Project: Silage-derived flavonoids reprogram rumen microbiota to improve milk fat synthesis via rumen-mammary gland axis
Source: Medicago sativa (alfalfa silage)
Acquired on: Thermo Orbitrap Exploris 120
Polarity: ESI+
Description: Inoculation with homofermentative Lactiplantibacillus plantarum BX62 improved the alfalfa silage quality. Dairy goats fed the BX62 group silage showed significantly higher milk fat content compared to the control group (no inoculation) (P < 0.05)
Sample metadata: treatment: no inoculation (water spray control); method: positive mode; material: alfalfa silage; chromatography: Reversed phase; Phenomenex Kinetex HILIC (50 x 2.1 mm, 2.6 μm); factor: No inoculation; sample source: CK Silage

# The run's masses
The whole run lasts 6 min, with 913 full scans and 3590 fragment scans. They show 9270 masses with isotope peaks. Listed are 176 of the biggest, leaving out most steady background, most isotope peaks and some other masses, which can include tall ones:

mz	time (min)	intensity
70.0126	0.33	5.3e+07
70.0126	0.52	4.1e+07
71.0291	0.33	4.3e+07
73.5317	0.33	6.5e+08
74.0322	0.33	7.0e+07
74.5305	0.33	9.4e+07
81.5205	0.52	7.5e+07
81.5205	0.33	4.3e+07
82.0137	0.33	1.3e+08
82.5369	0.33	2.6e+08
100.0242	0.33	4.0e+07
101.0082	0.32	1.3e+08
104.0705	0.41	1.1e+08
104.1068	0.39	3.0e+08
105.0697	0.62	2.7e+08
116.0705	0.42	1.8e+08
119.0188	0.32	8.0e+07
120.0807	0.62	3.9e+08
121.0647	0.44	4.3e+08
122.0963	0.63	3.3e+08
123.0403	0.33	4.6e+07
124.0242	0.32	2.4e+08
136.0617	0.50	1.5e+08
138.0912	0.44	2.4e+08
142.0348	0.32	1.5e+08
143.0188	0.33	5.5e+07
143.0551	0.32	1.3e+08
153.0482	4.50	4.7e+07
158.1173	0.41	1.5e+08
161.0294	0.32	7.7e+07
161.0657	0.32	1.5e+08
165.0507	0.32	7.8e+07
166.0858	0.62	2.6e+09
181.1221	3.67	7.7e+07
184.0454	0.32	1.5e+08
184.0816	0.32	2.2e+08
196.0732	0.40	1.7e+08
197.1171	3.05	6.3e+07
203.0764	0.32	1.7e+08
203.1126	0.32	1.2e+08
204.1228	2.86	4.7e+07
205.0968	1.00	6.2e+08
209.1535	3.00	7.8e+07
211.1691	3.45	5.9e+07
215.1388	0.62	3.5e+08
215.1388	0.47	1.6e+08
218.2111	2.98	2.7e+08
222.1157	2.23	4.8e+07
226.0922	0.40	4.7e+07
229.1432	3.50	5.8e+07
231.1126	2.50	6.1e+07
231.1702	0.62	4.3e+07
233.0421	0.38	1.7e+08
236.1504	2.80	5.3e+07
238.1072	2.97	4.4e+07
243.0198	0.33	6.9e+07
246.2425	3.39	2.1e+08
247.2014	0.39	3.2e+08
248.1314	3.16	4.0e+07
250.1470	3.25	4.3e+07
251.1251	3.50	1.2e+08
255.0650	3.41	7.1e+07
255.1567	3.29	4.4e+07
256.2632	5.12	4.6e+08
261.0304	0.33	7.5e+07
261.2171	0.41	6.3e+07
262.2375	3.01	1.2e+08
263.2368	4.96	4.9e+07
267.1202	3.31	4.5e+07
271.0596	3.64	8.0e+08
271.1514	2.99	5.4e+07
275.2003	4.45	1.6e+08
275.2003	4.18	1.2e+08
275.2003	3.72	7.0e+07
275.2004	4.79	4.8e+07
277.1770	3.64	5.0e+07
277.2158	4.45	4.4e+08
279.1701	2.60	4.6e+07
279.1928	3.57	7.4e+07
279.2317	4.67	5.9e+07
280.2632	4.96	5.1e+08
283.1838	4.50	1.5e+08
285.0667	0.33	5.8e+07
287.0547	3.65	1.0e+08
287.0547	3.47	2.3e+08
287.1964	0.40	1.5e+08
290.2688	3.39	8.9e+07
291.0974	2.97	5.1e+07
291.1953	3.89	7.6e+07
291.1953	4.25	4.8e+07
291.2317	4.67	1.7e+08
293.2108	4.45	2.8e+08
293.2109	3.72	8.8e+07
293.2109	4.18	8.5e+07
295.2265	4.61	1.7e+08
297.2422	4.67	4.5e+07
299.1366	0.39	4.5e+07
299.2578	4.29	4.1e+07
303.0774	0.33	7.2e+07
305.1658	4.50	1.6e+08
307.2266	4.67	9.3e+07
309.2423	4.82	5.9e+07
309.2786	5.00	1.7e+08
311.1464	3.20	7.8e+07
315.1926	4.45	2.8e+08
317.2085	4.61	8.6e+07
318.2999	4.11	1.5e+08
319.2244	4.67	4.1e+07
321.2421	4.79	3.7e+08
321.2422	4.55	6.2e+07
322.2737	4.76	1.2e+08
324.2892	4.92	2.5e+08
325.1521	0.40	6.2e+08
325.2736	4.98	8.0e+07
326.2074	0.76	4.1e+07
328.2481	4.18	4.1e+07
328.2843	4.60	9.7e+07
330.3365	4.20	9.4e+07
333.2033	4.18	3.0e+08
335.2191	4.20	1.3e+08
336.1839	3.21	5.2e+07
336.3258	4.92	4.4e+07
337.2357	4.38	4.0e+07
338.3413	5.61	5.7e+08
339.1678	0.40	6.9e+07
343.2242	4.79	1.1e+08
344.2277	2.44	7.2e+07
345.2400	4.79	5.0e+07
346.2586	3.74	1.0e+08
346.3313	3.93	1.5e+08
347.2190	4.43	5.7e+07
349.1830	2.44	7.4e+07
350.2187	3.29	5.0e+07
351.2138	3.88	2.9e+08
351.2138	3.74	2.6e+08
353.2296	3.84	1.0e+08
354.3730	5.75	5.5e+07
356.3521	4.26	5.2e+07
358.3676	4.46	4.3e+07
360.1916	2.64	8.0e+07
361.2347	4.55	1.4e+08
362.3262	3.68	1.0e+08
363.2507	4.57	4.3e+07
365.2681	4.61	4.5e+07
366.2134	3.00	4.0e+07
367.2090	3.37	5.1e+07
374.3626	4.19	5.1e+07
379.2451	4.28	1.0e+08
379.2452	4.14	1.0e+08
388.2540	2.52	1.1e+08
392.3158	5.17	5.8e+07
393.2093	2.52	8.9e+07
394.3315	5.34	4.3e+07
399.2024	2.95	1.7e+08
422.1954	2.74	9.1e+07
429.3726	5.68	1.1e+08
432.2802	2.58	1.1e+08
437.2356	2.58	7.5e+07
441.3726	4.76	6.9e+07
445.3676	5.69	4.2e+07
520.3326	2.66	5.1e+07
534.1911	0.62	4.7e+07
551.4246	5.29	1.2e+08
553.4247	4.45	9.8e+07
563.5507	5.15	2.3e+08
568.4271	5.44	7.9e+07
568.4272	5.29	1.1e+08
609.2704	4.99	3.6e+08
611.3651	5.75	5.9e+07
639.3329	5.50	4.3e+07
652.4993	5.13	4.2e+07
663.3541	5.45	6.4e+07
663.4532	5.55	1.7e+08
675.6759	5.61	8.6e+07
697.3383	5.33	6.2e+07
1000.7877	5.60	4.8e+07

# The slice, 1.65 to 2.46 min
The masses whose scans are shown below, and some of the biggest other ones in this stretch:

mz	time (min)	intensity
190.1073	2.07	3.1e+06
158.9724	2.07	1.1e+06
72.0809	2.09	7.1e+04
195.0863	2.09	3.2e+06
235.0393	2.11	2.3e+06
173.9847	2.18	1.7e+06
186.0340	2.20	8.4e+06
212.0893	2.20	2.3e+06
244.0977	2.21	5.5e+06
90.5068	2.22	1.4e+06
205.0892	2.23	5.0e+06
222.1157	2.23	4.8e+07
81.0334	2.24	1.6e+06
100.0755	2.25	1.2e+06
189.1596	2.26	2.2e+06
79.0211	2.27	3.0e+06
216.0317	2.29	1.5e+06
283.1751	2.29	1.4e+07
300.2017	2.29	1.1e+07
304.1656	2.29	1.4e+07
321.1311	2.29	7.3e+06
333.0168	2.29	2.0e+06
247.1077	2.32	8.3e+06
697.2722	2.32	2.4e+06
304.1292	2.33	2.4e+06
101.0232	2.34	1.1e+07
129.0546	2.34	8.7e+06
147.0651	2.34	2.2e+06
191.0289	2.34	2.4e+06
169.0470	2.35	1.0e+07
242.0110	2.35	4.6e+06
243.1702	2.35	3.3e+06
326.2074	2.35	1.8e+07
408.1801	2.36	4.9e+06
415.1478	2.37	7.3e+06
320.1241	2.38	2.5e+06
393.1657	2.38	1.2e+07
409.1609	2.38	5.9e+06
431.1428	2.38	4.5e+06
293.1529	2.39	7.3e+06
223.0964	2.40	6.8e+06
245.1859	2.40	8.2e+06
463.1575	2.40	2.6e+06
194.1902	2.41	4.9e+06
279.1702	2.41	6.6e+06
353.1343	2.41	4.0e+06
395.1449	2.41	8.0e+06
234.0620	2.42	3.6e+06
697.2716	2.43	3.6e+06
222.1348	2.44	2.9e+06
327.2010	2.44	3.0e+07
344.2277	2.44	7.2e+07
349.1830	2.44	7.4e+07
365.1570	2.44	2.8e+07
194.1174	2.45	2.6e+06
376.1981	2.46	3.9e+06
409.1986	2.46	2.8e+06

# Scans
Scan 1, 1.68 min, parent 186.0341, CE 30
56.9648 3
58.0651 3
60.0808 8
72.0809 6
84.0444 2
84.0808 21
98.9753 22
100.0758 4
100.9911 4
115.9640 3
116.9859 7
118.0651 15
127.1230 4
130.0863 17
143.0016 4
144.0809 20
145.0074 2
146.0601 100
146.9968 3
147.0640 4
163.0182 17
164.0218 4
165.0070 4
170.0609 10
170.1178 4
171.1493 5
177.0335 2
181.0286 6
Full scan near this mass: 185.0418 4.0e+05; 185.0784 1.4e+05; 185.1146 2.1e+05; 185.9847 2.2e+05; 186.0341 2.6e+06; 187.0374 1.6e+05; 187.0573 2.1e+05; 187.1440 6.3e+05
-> Reads as calcium adduct ion (CaC8H8N3+).

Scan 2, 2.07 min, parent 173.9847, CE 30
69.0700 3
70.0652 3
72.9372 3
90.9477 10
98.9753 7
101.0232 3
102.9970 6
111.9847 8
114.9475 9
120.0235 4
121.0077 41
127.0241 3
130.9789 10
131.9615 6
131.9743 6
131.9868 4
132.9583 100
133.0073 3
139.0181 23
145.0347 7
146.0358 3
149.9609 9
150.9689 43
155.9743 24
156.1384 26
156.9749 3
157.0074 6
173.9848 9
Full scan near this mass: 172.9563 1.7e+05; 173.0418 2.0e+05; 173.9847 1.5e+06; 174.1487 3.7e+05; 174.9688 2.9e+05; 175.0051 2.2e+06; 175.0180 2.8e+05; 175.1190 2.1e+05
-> Reads as inorganic or metal-containing ion.

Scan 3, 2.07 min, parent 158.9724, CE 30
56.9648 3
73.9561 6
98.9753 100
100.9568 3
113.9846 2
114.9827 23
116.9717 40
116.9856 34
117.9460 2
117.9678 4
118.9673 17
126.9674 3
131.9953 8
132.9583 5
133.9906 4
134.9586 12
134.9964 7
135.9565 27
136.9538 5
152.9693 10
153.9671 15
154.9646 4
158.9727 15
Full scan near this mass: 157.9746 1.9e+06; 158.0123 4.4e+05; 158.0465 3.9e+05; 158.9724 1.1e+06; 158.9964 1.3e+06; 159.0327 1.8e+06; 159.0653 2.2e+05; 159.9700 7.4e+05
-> Reads as inorganic or metal-containing ion. The spectrum may be mixed.

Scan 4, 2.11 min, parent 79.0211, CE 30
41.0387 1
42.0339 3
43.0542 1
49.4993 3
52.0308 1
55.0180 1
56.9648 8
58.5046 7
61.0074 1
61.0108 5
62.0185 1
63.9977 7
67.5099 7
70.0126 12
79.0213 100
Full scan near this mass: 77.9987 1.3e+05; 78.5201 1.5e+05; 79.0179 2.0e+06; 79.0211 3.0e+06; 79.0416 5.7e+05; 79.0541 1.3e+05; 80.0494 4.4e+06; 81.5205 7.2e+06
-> Ion formula probably C2H7OS+. This spectrum alone may not be enough to confirm it. The spectrum may be mixed.

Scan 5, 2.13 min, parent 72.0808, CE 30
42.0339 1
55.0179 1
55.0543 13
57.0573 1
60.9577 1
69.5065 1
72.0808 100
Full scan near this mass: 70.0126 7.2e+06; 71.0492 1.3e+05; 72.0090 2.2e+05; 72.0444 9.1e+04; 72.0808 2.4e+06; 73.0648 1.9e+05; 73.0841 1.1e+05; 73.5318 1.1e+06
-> Composition C4H10N+; not identified further.
Fragment ions:
  m/z 42.0339 C2H4N+ loss of C2H6
  m/z 55.0543 C4H7+ loss of NH3
  m/z 72.0808 C4H10N+ (precursor)

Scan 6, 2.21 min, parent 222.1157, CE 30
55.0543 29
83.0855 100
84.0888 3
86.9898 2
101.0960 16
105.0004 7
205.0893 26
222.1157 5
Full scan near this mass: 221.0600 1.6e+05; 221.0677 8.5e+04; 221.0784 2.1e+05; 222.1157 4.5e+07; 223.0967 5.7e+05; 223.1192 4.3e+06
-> Composition C9H20NO3S+; not identified further.
Fragment ions:
  m/z 55.0543 C4H7+ loss of C5H13NO3S
  m/z 83.0855 C6H11+ loss of C3H9NO3S
  m/z 101.0960 C6H13O+ loss of C3H7NO2S
  m/z 105.0004 C3H5O2S+ loss of C6H15NO
  m/z 205.0893 C9H17O3S+ loss of NH3
  m/z 222.1157 C9H20NO3S+ (precursor)

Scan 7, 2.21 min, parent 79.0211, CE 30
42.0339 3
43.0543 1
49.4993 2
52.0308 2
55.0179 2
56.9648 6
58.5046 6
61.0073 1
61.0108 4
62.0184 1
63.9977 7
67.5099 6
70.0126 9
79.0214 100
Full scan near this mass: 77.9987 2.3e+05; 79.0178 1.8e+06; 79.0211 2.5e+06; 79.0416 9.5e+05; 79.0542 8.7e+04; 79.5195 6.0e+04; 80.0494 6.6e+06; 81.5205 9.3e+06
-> Composition C2H7OS+; not identified further. This scan alone may not settle the call. The spectrum may be mixed.

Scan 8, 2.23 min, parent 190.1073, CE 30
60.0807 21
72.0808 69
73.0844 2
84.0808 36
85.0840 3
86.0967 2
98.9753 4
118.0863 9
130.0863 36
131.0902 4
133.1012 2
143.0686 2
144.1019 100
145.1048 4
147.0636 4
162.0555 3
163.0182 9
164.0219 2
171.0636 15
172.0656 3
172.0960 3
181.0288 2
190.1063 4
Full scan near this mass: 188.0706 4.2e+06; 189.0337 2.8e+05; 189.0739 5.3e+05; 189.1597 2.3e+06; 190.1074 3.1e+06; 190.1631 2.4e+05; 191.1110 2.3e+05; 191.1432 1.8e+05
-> Composition C8H16NO4+; not identified further. Likely class: Carboxylic acids and derivatives.
Fragment ions:
  m/z 60.0807 C3H10N+ loss of C5H6O4
  m/z 72.0808 C4H10N+ loss of C4H6O4
  m/z 84.0808 C5H10N+ loss of C3H6O4
  m/z 118.0863 C5H12NO2+ loss of C3H4O2
  m/z 130.0863 C6H12NO2+ loss of C2H4O2
  m/z 144.1019 C7H14NO2+ loss of CH2O2
  m/z 190.1063 C8H16NO4+ (precursor)

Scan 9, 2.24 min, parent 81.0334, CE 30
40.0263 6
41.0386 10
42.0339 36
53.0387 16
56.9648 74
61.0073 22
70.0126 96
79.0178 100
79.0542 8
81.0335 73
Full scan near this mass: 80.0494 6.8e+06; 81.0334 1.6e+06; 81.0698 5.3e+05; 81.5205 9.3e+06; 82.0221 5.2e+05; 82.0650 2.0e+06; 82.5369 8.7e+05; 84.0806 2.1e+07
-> Likely formula C5H4O ([M+H]+, ion C5H5O+). The spectrum may be mixed.

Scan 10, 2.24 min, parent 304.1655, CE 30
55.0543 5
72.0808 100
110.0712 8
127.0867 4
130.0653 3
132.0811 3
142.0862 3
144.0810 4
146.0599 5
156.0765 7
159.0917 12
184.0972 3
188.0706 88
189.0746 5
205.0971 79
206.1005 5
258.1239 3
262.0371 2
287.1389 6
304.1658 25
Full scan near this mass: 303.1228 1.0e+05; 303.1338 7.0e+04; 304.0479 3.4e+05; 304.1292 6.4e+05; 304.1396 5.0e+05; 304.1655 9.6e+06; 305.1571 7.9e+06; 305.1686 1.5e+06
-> Putatively Val-trp (C16H21N3O3, [M+H]+): CC(C)C(N)C(=O)NC(Cc1c[nH]c2ccccc12)C(=O)O Stereochemistry is not determined. (Organic acids and derivatives > Carboxylic acids and derivatives).
Fragment ions:
  m/z 55.0543 C4H7+
  m/z 72.0808 C4H10N+ valine immonium
  m/z 110.0712 C5H8N3+ loss of C11H14O3
  m/z 127.0867 C6H11N2O+ loss of C10H11NO2
  m/z 130.0653 C9H8N+ indolylmethyl (quinolinium)
  m/z 132.0811 C9H10N+ from *Cc1c[nH]c2ccccc12
  m/z 144.0810 C10H10N+ loss of C6H12N2O3
  m/z 146.0599 C9H8NO+ loss of C7H14N2O2
  m/z 156.0765 C6H10N3O2+ loss of C10H12O
  m/z 159.0917 C10H11N2+ tryptophan immonium
  m/z 188.0706 C11H10NO2+ from *C(Cc1c[nH]c2ccccc12)C(=O)O
  m/z 205.0971 C11H13N2O2+ from *NC(Cc1c[nH]c2ccccc12)C(=O)O
  m/z 287.1389 C16H19N2O3+ loss of NH3
  m/z 304.1658 C16H22N3O3+ (precursor)

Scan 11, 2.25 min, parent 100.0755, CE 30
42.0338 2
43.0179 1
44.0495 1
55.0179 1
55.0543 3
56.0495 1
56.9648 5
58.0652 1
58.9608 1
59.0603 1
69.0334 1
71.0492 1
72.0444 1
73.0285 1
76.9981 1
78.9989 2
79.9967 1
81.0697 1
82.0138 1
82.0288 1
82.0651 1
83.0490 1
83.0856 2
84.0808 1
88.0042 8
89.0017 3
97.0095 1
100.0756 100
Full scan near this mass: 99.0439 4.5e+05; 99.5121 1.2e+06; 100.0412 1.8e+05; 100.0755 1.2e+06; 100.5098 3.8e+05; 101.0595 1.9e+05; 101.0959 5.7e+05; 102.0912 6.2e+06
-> Likely formula C5H9NO ([M+H]+, ion C5H10NO+). The spectrum may be mixed.

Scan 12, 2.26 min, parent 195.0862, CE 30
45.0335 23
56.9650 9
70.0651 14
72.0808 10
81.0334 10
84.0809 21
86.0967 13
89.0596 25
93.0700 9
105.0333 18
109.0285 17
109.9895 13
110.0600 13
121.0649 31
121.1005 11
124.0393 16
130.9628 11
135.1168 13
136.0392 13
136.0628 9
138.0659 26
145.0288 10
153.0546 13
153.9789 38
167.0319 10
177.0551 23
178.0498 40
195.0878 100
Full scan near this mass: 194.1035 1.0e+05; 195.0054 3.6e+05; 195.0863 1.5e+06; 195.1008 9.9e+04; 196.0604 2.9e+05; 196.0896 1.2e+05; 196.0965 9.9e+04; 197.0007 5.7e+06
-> Fragments with one fitting formula: 138.0659 C6H8N3O+, 124.0393 C6H6NO2+, 110.0600 C6H8NO+, 89.0596 C4H9O2+, 84.0809 C5H10N+, 72.0808 C4H10N+, 70.0651 C4H8N+, 45.0335 C2H5O+. Commonly read as 89.0596 (polyethylene glycol unit), 84.0809 (lysine or pipecolate immonium), 70.0651 (proline immonium), though other structures fit.

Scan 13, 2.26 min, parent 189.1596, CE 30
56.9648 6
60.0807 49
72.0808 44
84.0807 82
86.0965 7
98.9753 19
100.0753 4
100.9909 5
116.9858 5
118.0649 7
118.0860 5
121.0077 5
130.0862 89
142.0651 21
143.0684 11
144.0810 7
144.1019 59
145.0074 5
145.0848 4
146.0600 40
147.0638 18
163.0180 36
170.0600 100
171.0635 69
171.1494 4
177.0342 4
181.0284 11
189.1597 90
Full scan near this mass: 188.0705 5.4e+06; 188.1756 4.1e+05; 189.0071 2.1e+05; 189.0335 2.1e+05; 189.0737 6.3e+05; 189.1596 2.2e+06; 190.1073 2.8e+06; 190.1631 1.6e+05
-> Composition C9H21N2O2+; not identified further.

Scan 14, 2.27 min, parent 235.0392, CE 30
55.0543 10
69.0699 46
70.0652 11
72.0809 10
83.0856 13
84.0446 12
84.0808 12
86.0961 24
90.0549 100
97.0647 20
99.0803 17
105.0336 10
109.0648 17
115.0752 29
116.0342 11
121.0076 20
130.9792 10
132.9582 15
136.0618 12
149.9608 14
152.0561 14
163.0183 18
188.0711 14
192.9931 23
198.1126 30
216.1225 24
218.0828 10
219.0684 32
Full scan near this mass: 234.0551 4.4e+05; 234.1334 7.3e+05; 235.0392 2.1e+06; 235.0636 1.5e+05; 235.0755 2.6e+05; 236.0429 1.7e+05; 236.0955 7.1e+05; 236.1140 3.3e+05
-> Mass differences fit C3H6 to 192.9931. Fragments with one fitting formula: 136.0618 C5H6N5+, 116.0342 C4H6NO3+, 115.0752 C6H11O2+, 99.0803 C6H11O+, 97.0647 C6H9O+, 90.0549 C3H8NO2+, 84.0808 C5H10N+, 84.0446 C4H6NO+, 83.0856 C6H11+, 72.0809 C4H10N+, 70.0652 C4H8N+, 69.0699 C5H9+, 55.0543 C4H7+.

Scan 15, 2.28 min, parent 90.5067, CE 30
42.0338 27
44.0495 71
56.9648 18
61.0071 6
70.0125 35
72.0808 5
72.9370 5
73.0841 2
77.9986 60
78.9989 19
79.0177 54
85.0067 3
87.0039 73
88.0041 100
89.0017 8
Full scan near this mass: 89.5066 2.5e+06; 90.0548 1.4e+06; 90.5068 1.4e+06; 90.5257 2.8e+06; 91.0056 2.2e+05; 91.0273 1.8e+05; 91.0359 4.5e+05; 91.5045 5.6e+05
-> Unassigned. The spectrum may be mixed.

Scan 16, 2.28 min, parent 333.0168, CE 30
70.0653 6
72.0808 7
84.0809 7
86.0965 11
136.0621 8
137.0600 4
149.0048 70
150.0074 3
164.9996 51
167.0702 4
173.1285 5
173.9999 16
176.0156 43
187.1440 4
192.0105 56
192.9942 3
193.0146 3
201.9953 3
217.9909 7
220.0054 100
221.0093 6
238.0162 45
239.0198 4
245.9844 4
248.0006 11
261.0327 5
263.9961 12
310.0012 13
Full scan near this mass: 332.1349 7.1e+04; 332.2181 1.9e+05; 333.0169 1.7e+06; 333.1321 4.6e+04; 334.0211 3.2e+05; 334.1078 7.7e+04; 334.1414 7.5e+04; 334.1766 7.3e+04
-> Fragments with one fitting formula: 86.0965 C5H12N+, 84.0809 C5H10N+, 72.0808 C4H10N+, 70.0653 C4H8N+.

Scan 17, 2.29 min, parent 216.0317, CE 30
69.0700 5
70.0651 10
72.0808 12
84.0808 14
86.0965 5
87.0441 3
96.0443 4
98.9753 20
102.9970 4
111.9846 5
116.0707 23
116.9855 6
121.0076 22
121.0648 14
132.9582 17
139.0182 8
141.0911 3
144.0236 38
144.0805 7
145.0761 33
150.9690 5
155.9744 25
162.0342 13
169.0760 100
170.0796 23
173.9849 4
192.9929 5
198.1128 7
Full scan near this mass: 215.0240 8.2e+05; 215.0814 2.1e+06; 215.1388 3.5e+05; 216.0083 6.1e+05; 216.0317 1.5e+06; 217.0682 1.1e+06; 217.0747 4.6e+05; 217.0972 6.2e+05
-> Fragments with one fitting formula: 121.0648 C8H9O+, 70.0651 C4H8N+. The spectrum may be mixed.

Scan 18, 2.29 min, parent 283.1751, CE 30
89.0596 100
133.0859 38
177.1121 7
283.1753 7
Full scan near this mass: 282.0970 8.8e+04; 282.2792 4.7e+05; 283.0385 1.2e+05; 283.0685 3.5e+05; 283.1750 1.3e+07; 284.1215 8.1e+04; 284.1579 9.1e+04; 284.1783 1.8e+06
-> [M+H]+ of Hexaethylene glycol (C12H26O7); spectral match. OCCOCCOCCOCCOCCOCCO Isomers are not excluded. Belongs to Organic oxygen compounds / Organooxygen compounds.
Fragment ions:
  m/z 89.0596 C4H9O2+ from *CCOCCO
  m/z 133.0859 C6H13O3+ from *CCOCCOCCO
  m/z 177.1121 C8H17O4+ from *CCOCCOCCOCCO
  m/z 283.1753 C12H27O7+ (precursor)

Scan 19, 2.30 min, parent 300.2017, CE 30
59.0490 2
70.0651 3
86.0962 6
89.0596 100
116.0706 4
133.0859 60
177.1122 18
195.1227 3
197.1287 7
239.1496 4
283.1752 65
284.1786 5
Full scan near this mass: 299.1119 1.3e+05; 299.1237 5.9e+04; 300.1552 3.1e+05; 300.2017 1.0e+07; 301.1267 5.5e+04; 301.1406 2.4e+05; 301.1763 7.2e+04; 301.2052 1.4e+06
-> Comes out with scan 18, and together they fit one molecule, C12H26O7, as [M+H]+ there and [M+NH4]+ here. Best structure, with high confidence: Hexaethylene glycol, OCCOCCOCCOCCOCCOCCO (C12H26O7, [M+NH4]+).
Candidates for C12H26O7 [M+NH4]+, with the chance of each:
  93% Hexaethylene glycol, OCCOCCOCCOCCOCCOCCO
  7% none of these
Fragment ions:
  m/z 89.0596 C4H9O2+ from *CCOCCO
  m/z 133.0859 C6H13O3+ from *CCOCCOCCO
  m/z 283.1752 C12H27O7+ loss of NH3

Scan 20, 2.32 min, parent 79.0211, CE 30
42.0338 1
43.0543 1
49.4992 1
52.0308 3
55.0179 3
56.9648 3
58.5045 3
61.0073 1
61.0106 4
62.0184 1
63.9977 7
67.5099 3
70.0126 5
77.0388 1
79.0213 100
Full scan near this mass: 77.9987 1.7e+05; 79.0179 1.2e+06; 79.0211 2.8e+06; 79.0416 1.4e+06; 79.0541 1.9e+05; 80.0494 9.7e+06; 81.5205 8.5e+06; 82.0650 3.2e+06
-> Likely Dimethyl sulfoxide, C[S+](C)[O-] (C2H6OS, [M+H]+). The spectrum may be mixed.

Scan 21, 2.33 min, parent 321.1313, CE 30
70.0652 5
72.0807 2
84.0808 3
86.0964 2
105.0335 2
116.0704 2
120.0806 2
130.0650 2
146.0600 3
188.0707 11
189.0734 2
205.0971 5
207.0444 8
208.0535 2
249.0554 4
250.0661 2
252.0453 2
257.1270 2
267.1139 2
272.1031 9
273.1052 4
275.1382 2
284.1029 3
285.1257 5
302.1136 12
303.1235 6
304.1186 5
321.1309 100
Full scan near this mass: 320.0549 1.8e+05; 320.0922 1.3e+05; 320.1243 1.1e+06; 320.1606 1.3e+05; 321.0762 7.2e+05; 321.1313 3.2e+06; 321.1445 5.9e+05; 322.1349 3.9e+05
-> Appears at about the same time as scan 18, and the two masses fit one molecule, C12H26O7, as [M+H]+ there and [M+K]+ here. From this scan alone: Fragments with one fitting formula: 130.0650 C9H8N+, 120.0806 C8H10N+, 116.0704 C5H10NO2+, 86.0964 C5H12N+, 84.0808 C5H10N+, 72.0807 C4H10N+, 70.0652 C4H8N+. Commonly read as 120.0806 (phenylalanine immonium), 84.0808 (lysine or pipecolate immonium), 70.0652 (proline immonium), though other structures fit.

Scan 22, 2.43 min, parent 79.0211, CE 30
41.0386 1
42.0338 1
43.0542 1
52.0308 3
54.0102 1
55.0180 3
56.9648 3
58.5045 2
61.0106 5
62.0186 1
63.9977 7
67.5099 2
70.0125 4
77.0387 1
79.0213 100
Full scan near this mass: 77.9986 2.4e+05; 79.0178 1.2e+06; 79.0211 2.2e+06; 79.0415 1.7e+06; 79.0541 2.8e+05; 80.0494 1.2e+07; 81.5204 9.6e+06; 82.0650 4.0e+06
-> Likely Dimethyl sulfoxide, C[S+](C)[O-] (C2H6OS, [M+H]+). The spectrum may be mixed.

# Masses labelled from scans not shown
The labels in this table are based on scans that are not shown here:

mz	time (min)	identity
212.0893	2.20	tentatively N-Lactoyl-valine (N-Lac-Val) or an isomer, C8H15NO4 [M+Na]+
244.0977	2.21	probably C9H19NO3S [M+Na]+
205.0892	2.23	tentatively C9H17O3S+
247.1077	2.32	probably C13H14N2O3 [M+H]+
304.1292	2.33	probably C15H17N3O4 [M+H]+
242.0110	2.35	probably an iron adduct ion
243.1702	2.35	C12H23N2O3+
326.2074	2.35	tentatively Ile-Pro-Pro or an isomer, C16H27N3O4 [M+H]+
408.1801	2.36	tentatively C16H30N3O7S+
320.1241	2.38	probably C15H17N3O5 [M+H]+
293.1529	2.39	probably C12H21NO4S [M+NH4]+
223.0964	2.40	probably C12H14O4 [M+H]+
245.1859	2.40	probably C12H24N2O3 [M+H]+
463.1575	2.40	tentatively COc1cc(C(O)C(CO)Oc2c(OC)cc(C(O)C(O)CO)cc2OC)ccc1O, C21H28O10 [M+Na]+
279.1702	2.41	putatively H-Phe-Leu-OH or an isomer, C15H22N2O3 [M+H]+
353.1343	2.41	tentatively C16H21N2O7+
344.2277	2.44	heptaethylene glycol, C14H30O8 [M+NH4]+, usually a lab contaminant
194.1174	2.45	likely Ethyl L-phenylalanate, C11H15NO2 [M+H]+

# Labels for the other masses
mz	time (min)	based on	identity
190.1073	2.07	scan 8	C8H16NO4+
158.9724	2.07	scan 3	probably an inorganic or metal-containing ion
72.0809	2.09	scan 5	C4H10N+
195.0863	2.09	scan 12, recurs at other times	no label (perhaps background, or a peak's tail)
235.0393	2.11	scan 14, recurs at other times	no label (perhaps background, or a peak's tail)
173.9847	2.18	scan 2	probably an inorganic or metal-containing ion
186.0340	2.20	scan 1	probably a calcium adduct ion
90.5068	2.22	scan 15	no label
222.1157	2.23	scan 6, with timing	probably [M+H]+ of the molecule that gives 244.0977 (C9H19NO3S)
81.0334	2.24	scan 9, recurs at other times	probably C5H4O [M+H]+ (the spectrum may be mixed) (perhaps background, or a peak's tail)
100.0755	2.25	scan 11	probably C5H9NO [M+H]+ (the spectrum may be mixed)
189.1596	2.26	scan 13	probably C9H21N2O2+
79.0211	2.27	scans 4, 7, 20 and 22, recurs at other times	likely Dimethyl sulfoxide, C2H6OS [M+H]+ (the spectrum may be mixed), usually a lab contaminant (perhaps background, or a peak's tail)
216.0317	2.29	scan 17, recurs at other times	no label (perhaps background, or a peak's tail)
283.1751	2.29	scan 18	putatively Hexaethylene glycol, C12H26O7 [M+H]+, usually a lab contaminant
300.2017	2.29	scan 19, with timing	probably [M+NH4]+ of the molecule that gives 283.1751 (putatively Hexaethylene glycol), usually a lab contaminant
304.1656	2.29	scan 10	putatively Val-trp, C16H21N3O3 [M+H]+
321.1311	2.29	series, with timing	probably [M+K]+ of the molecule that gives 283.1751 (putatively Hexaethylene glycol), usually a lab contaminant
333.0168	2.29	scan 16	no label
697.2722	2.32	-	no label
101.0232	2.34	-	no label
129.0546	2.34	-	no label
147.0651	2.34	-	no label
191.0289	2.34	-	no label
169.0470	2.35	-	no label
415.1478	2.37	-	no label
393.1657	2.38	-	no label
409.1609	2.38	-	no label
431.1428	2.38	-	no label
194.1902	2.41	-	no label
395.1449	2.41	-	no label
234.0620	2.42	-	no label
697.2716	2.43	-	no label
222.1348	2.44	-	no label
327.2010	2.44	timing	probably [M+H]+ of the molecule that gives 344.2277 (heptaethylene glycol), usually a lab contaminant
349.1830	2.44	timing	probably [M+Na]+ of the molecule that gives 344.2277 (heptaethylene glycol), usually a lab contaminant
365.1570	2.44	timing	probably [M+K]+ of the molecule that gives 344.2277 (heptaethylene glycol), usually a lab contaminant
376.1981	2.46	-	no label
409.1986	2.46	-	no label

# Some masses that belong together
- At 2.21 min, 2 masses probably come from one molecule, C9H19NO3S: 244.0977 [M+Na]+ and 222.1157 [M+H]+.
- At 2.29 min, 3 masses probably come from one molecule, putatively Hexaethylene glycol (C12H26O7), usually a lab contaminant: 283.1751 [M+H]+, 300.2017 [M+NH4]+ and 321.1311 [M+K]+.
- At 2.44 min, 4 masses probably come from one molecule, heptaethylene glycol (C14H30O8), usually a lab contaminant: 344.2277 [M+NH4]+, 327.2010 [M+H]+, 349.1830 [M+Na]+ and 365.1570 [M+K]+.